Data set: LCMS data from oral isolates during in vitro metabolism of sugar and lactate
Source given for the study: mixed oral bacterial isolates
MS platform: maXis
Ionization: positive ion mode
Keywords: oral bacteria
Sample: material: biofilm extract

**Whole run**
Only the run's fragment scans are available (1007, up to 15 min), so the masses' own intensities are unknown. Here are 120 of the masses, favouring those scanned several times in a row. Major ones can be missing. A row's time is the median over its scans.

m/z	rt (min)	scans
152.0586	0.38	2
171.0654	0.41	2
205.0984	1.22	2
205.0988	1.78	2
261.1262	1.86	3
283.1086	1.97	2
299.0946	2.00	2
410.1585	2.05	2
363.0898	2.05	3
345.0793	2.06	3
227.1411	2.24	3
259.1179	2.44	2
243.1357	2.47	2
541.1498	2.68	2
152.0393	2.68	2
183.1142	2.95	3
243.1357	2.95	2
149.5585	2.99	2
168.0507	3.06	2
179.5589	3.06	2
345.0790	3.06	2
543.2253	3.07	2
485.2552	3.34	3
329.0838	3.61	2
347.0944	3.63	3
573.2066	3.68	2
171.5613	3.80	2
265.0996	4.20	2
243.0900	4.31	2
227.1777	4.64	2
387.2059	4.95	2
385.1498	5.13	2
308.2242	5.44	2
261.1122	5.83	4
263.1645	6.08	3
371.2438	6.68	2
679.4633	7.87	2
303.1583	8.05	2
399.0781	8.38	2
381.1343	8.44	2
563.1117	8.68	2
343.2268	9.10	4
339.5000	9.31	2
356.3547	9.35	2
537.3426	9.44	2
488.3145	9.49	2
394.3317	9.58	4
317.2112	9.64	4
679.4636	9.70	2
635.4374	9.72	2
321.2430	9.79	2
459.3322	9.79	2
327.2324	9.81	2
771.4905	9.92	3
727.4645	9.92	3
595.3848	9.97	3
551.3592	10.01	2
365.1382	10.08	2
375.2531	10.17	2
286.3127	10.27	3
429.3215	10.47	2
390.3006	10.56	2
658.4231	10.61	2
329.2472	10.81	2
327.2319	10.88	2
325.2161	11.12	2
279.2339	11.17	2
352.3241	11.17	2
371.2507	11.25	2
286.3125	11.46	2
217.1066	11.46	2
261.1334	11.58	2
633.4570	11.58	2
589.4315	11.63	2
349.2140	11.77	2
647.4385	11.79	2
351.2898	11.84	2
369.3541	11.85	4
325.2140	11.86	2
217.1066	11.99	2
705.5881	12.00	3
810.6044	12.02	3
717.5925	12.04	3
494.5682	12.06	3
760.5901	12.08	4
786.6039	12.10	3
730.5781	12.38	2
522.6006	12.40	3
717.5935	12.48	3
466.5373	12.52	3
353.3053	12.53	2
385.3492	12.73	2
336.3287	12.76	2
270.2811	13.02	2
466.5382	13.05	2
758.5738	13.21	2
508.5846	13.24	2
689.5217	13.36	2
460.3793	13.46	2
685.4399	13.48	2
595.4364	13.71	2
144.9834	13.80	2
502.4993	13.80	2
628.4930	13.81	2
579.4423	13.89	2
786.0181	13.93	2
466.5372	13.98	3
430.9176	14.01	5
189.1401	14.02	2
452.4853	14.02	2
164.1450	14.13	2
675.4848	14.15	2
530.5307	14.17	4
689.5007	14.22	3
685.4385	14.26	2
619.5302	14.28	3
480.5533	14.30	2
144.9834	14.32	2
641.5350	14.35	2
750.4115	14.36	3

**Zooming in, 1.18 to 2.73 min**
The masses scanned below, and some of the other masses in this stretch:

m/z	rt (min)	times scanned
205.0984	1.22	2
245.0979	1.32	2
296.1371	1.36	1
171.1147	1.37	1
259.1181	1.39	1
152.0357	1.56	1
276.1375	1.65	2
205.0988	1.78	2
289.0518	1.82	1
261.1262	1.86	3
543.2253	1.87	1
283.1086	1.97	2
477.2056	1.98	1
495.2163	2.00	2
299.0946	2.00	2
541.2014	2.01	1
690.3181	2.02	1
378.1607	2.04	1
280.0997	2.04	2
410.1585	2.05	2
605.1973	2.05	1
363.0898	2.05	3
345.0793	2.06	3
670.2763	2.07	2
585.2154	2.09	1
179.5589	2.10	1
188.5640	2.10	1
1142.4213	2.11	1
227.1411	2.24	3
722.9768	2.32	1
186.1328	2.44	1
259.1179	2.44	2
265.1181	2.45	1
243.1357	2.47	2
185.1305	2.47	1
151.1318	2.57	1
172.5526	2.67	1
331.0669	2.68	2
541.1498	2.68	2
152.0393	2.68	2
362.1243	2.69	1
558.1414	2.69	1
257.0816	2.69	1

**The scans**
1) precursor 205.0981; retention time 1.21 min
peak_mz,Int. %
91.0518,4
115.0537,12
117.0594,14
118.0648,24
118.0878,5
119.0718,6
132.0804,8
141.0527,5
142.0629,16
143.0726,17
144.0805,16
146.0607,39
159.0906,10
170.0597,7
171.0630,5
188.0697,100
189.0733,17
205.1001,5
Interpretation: Level 3: C11H12N2O2 | [M+H]+ | Tryptophan or isomer | c1ccc2[nH]cc(CC(N)C(=O)O)c2c1.
Peaks: 91.0518 C2H7N2O2+; 115.0537 C9H7+ (C2H6N2O2 lost); 118.0648 C8H8N+ (C3H5NO2 lost); 132.0804 C9H10N+ (C2H3NO2 lost); 144.0805 C10H10N+ (CH3NO2 lost); 146.0607 C9H8NO+ (C2H5NO lost); 159.0906 C10H11N2+ (CH2O2 lost); 170.0597 C11H8NO+ (H2O + NH3 lost); 188.0697 C11H10NO2+ (NH3 lost)

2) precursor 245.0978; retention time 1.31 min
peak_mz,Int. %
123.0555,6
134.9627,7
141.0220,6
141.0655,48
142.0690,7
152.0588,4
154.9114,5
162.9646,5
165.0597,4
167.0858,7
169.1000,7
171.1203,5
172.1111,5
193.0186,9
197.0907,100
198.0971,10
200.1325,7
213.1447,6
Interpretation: Ion formula probably C10H17N2O3S+. A better scan would help confirm this. Confidence 0.52.
Candidates for C10H16N2O3S [M+H]+, with the chance of each: CSCCC1NC(=O)C2CC(O)CN2C1=O (27%); not listed (73%)
Peaks: 123.0555 C6H7N2O+; 141.0655 C6H9N2O2+; 197.0907 C9H13N2O3+ (CH4S lost)

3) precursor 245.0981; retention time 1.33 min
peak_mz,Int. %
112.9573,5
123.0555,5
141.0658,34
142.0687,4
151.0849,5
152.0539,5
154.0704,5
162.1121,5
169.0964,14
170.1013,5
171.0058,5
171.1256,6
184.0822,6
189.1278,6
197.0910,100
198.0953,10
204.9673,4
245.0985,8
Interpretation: Formula candidates: C10H17N2O3S+ 0.12.

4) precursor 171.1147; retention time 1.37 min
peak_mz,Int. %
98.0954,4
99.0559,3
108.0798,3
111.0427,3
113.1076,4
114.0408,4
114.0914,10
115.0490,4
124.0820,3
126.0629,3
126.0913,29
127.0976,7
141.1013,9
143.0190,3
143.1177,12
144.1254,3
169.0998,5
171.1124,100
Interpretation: C8H15N2O2+; most likely C8H14N2O2 as [M+H]+. No structure assigned. Confidence 0.87.
Candidates for C8H14N2O2 [M+H]+, with the chance of each: Levetiracetam, CCC(C(N)=O)N1CCCC1=O (34%); 2-methyl-5-propan-2-yl-2,5-dihydropyrazine-3,6-diol, CC1N=C(O)C(C(C)C)N=C1O (17%); not listed (49%)
Peaks: 98.0954 C6H12N+ (C2H3NO2 lost); 99.0559 C4H7N2O+ (C4H8O lost); 108.0798 C7H10N+ (CH5NO2 lost); 111.0427 C6H7O2+ (C2H8N2 lost); 113.1076 C6H13N2+ (C2H2O2 lost); 114.0914 C6H12NO+ (C2H3NO lost); 115.0490 C4H7N2O2+ (C4H8 lost); 126.0913 C7H12NO+ (CH3NO lost); 141.1013 C7H13N2O+ (CH2O lost); 143.1177 C7H15N2O+ (CO lost); 171.1124 C8H15N2O2+ precursor

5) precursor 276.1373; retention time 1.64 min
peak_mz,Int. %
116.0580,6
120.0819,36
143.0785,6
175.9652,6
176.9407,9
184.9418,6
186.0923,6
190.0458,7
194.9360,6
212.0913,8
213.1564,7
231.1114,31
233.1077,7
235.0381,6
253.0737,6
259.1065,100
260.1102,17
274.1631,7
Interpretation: Tentatively Cyclo(S-Phe-S-Gln), NC(=O)CCC1NC(=O)C(Cc2ccccc2)NC1=O or a related isomer (C14H17N3O3, [M+H]+). Confidence 0.57. Likely class: Carboxylic acids and derivatives. A better scan would help confirm this.
Peaks: 120.0819 C8H10N+; 186.0923 C12H12NO+ (C2H6N2O2 lost); 231.1114 C13H15N2O2+ (CH3NO lost); 259.1065 C14H15N2O3+ (NH3 lost)

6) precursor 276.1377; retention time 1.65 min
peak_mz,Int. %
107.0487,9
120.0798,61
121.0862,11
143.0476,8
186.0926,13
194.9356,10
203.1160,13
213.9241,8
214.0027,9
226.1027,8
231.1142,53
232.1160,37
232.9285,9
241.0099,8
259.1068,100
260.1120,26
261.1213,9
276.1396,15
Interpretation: Tentatively Cyclo(S-Phe-S-Gln), NC(=O)CCC1NC(=O)C(Cc2ccccc2)NC1=O or a related isomer (C14H17N3O3, [M+H]+). A better scan would help confirm this. Confidence 0.51.
Peaks: 107.0487 C7H7O+; 120.0798 C8H10N+; 186.0926 C12H12NO+ (C2H6N2O2 lost); 203.1160 C12H15N2O+ (C2H3NO2 lost); 231.1142 C13H15N2O2+ (CH3NO lost); 259.1068 C14H15N2O3+ (NH3 lost)

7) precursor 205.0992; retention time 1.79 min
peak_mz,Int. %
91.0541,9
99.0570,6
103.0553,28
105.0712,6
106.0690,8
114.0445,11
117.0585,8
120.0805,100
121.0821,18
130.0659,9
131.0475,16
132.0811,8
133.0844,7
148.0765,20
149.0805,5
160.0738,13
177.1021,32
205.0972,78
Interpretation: Ion formula probably C11H13N2O2+. Confidence 0.87. Likely class: Carboxylic acids and derivatives.
Candidates for C11H14N2O3 [M+H-H2O]+, with the chance of each: Glycyl-phenylalanine, NCC(=O)NC(Cc1ccccc1)C(=O)O (25%); not listed (75%)
Peaks: 91.0541 C7H7+; 103.0553 C8H7+; 105.0712 C8H9+; 120.0805 C8H10N+ (C3H3NO2 lost); 130.0659 C9H8N+ (C2H5NO2 lost); 131.0475 C9H7O+ (C2H6N2O lost); 132.0811 C9H10N+ (C2H3NO2 lost); 148.0765 C9H10NO+ (C2H3NO lost); 160.0738 C10H10NO+ (CH3NO lost); 177.1021 C10H13N2O+ (CO lost); 205.0972 C11H13N2O2+ precursor

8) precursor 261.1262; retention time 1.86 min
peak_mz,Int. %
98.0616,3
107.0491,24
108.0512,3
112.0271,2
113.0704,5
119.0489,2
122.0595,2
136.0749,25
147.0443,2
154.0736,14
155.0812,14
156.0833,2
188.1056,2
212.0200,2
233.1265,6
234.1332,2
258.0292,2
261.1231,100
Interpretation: [M+H]+ of C14H16N2O3; probably cyclo(tyrosyl-prolyl), O=C1NC(Cc2ccc(O)cc2)C(=O)N2CCCC12 or a near isomer. Confidence 0.88. Likely class: Carboxylic acids and derivatives.
Peaks: 98.0616 C5H8NO+; 107.0491 C7H7O+; 113.0704 C5H9N2O+; 119.0489 C8H7O+; 122.0595 C7H8NO+; 136.0749 C8H10NO+; 147.0443 C9H7O2+; 155.0812 C7H11N2O2+; 188.1056 C12H14NO+ (C2H3NO2 lost); 233.1265 C13H17N2O2+ (CO lost); 261.1231 C14H17N2O3+ precursor

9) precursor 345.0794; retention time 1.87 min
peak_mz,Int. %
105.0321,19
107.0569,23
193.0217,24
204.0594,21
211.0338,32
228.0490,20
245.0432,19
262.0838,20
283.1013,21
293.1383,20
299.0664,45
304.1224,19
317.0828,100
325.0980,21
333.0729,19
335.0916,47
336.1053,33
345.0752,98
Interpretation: Precursor loses CO to 317.0828, C2H8NO4P to 204.0594.

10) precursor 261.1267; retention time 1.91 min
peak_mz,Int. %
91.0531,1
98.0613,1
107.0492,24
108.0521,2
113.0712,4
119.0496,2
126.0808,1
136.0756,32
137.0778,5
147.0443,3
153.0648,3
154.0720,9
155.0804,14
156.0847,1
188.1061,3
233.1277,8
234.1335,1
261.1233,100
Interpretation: [M+H]+ of C14H16N2O3; probably cyclo(tyrosyl-prolyl), O=C1NC(Cc2ccc(O)cc2)C(=O)N2CCCC12 or a near isomer. Confidence 0.83. Likely class: Carboxylic acids and derivatives.
Peaks: 91.0531 C7H7+; 107.0492 C7H7O+; 113.0712 C5H9N2O+; 119.0496 C8H7O+; 136.0756 C8H10NO+; 147.0443 C9H7O2+; 153.0648 C7H9N2O2+; 155.0804 C7H11N2O2+; 188.1061 C12H14NO+ (C2H3NO2 lost); 233.1277 C13H17N2O2+ (CO lost); 261.1233 C14H17N2O3+ precursor

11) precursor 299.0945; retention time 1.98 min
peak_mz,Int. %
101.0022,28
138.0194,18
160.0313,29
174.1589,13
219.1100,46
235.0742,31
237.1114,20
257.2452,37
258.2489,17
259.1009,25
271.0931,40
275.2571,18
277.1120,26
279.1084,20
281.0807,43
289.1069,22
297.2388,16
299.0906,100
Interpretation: Ion formula probably C17H15O5+. A better scan would help confirm this. Much of the strong signal is not assigned to this ion.

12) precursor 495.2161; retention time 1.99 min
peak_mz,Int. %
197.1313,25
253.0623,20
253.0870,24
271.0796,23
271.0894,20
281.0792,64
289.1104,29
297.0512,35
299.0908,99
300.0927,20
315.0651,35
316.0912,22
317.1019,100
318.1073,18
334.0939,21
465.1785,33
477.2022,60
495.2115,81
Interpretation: Ion formula probably C27H31N2O7+. Confidence 0.60.
Candidates for C27H27NO7 [M+NH4]+, with the chance of each: CCN(Cc1cc(C(=O)O)ccc1-c1cc(CC(=O)O)ccc1OC)C(=O)OCc1ccccc1 (14%); not listed (86%)
Peaks: 197.1313 C15H17+; 253.0870 C16H13O3+; 271.0796 C12H15O7+; 271.0894 C11H15N2O6+; 297.0512 C15H9N2O5+; 299.0908 C17H15O5+; 317.1019 C17H17O6+; 477.2022 C27H29N2O6+ (H2O lost); 495.2115 C27H31N2O7+ precursor

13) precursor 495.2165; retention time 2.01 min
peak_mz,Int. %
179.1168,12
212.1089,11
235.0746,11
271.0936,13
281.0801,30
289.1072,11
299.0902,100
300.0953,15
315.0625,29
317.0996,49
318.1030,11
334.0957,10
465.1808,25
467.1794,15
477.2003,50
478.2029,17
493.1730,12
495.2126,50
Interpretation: Precursor loses H2O to 477.2003, C2H4 to 467.1794.

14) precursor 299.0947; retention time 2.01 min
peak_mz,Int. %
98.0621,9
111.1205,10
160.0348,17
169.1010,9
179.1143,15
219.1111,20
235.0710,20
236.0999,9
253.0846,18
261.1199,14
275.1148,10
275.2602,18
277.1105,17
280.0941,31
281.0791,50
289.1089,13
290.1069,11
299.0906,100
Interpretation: Ion formula probably C17H15O5+.

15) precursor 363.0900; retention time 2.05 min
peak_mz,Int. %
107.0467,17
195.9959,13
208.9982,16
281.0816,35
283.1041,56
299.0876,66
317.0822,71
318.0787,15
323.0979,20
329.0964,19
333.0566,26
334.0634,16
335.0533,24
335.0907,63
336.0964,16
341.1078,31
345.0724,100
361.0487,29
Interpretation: Ion formula probably C21H15O6+. A better scan would help confirm this.

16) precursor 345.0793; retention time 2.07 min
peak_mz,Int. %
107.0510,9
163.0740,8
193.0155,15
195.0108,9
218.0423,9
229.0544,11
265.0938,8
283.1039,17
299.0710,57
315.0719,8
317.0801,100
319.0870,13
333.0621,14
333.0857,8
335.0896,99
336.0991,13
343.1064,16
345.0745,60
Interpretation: Precursor loses CO to 317.0801, CH2O2 to 299.0710.

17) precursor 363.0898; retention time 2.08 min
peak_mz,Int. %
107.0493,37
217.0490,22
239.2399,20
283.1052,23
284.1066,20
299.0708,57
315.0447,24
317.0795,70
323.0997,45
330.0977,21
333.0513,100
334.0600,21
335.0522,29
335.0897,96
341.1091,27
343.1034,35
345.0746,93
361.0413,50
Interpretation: Ion formula probably C21H15O6+. A better scan would help confirm this. Much of the strong signal is not assigned to this ion.

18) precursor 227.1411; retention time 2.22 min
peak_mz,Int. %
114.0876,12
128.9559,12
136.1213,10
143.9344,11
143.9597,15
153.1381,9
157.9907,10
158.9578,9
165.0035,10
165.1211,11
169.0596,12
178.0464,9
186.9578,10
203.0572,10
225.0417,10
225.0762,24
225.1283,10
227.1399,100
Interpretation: Ion formula probably C11H19N2O3+. A better scan would help confirm this.

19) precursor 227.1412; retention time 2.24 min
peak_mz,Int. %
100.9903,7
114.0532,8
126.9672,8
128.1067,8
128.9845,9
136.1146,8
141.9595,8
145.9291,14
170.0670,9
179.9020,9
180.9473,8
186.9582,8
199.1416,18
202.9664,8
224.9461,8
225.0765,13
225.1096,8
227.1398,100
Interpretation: Ion formula probably C11H19N2O3+. A better scan would help confirm this.

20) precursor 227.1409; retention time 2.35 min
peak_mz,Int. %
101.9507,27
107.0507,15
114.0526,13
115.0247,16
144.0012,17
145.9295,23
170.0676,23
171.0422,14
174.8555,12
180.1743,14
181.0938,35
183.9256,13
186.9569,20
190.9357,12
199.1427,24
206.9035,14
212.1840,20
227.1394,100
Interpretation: Composition C11H19N2O3+; not identified further. A better scan would help confirm this. Much of the strong signal is not assigned to this ion.

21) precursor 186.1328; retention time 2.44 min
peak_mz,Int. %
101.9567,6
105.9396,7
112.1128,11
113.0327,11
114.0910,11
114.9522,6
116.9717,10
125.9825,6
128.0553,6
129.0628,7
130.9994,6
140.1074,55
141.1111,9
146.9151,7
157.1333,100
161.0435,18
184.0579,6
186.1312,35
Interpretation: Ion formula probably C9H17N2O2+. What was isolated is the M+1 isotope of that ion. Confidence 0.50.

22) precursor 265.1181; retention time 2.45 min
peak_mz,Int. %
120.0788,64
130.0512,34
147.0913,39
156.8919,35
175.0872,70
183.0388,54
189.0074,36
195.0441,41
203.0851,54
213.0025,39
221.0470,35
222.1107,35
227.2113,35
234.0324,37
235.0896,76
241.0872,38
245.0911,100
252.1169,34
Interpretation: Ion formula probably C11H18N2NaO4+. Another ion of the same compound would help confirm this.

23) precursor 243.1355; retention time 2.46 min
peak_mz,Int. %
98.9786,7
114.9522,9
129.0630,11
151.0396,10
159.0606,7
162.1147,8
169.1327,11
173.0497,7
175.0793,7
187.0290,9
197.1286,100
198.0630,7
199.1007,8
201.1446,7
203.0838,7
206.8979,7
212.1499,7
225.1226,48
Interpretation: Composition C11H19N2O4+; not identified further. Confidence 0.92.
Peaks: 151.0396 C8H7O3+; 169.1327 C9H17N2O+ (C2H2O3 lost); 197.1286 C10H17N2O2+ (CH2O2 lost); 225.1226 C11H17N2O3+ (H2O lost)

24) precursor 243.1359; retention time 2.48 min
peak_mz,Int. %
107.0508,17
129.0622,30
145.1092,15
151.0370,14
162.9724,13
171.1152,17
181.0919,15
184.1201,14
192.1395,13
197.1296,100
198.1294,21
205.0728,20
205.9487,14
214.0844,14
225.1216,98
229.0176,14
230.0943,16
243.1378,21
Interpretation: C11H19N2O4+; most likely C11H18N2O4 as [M+H]+. No structure assigned. Confidence 0.70.
Candidates for C11H18N2O4 [M+H]+, with the chance of each: PyroglutamylIsoleucine, CCC(C)C(NC(=O)C1CCC(=O)N1)C(=O)O (10%); Pyroglutamylleucine, CC(C)CC(NC(=O)C1CCC(=O)N1)C(=O)O (4%); not listed (86%)
Peaks: 107.0508 C7H7O+; 151.0370 C8H7O3+; 197.1296 C10H17N2O2+ (CH2O2 lost); 225.1216 C11H17N2O3+ (H2O lost)

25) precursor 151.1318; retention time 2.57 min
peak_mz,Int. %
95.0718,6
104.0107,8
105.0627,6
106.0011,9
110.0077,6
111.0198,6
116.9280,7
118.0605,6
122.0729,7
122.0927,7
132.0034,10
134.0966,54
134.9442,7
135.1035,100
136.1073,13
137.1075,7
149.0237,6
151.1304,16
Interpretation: Unassigned.

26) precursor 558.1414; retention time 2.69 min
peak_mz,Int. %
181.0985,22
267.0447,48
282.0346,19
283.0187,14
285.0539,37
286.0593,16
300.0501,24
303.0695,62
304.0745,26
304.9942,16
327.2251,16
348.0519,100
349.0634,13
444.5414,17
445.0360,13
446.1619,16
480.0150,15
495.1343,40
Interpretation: Formula candidates: C22H28N3O12S+ 0.09.

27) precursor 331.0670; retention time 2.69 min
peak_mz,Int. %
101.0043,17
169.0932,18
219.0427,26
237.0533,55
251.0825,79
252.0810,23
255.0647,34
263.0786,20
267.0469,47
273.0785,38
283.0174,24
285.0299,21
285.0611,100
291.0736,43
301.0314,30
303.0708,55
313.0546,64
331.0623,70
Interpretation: Ion formula probably C17H13ClFN2O2+. A better scan would help confirm this. Confidence 0.70.
Peaks: 101.0043 C4H2FO2+; 251.0825 C15H11N2O2+ (C2H2ClF lost); 252.0810 C16H11FNO+ (CH2ClNO lost); 255.0647 C15H12ClN2+ (C2HFO2 lost); 263.0786 C16H11N2O2+ (CH2ClF lost); 285.0611 C16H11ClFN2+ (CH2O2 lost); 303.0708 C16H13ClFN2O+ (CO lost); 313.0546 C17H11ClFN2O+ (H2O lost); 331.0623 C17H13ClFN2O2+ precursor

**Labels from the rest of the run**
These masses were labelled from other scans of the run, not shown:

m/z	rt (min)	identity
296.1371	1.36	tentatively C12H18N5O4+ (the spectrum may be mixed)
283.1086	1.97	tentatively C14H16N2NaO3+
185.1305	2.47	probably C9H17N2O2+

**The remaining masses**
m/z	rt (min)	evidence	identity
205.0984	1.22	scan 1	tentatively Tryptophan or an isomer, C11H12N2O2 [M+H]+
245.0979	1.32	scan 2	tentatively C10H17N2O3S+
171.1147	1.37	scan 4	probably C8H14N2O2 [M+H]+
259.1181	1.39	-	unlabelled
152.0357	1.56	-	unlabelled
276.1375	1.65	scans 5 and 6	tentatively Cyclo(S-Phe-S-Gln) or an isomer, C14H17N3O3 [M+H]+
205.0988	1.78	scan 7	tentatively C11H13N2O2+
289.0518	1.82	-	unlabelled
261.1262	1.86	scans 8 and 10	likely cyclo(tyrosyl-prolyl) or an isomer, C14H16N2O3 [M+H]+
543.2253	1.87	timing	probably [2M+Na]+ of the molecule that gives 261.1262 (likely cyclo(tyrosyl-prolyl) or an isomer)
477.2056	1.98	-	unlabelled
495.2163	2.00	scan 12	tentatively C27H31N2O7+
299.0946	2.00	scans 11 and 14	tentatively C17H15O5+ (the spectrum may be mixed)
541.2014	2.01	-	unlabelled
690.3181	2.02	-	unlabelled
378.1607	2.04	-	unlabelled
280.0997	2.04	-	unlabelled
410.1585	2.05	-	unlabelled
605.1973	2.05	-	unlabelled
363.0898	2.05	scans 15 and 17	tentatively C21H15O6+
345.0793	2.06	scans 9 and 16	unlabelled
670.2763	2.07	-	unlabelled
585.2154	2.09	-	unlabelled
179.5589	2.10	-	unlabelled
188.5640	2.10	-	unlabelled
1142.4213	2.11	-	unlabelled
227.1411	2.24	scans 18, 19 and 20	tentatively C11H19N2O3+
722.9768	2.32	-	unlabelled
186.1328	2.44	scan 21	perhaps an isotope peak of C9H17N2O2+
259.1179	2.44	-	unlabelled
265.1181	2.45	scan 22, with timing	probably [M+Na]+ of the molecule that gives 243.1357 (C11H18N2O4)
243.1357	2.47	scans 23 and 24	probably C11H18N2O4 [M+H]+
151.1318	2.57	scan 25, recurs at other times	unlabelled (perhaps background, or a peak's tail)
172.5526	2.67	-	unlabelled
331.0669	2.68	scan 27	tentatively C17H13ClFN2O2+
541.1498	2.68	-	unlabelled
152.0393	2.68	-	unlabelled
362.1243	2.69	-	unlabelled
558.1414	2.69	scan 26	unlabelled
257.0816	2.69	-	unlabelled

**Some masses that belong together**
- At 1.86 min, 2 masses probably come from one molecule, likely cyclo(tyrosyl-prolyl) or an isomer (C14H16N2O3): 261.1262 [M+H]+ and 543.2253 [2M+Na]+.
- At 2.47 min, 2 masses probably come from one molecule, C11H18N2O4: 243.1357 [M+H]+ and 265.1181 [M+Na]+.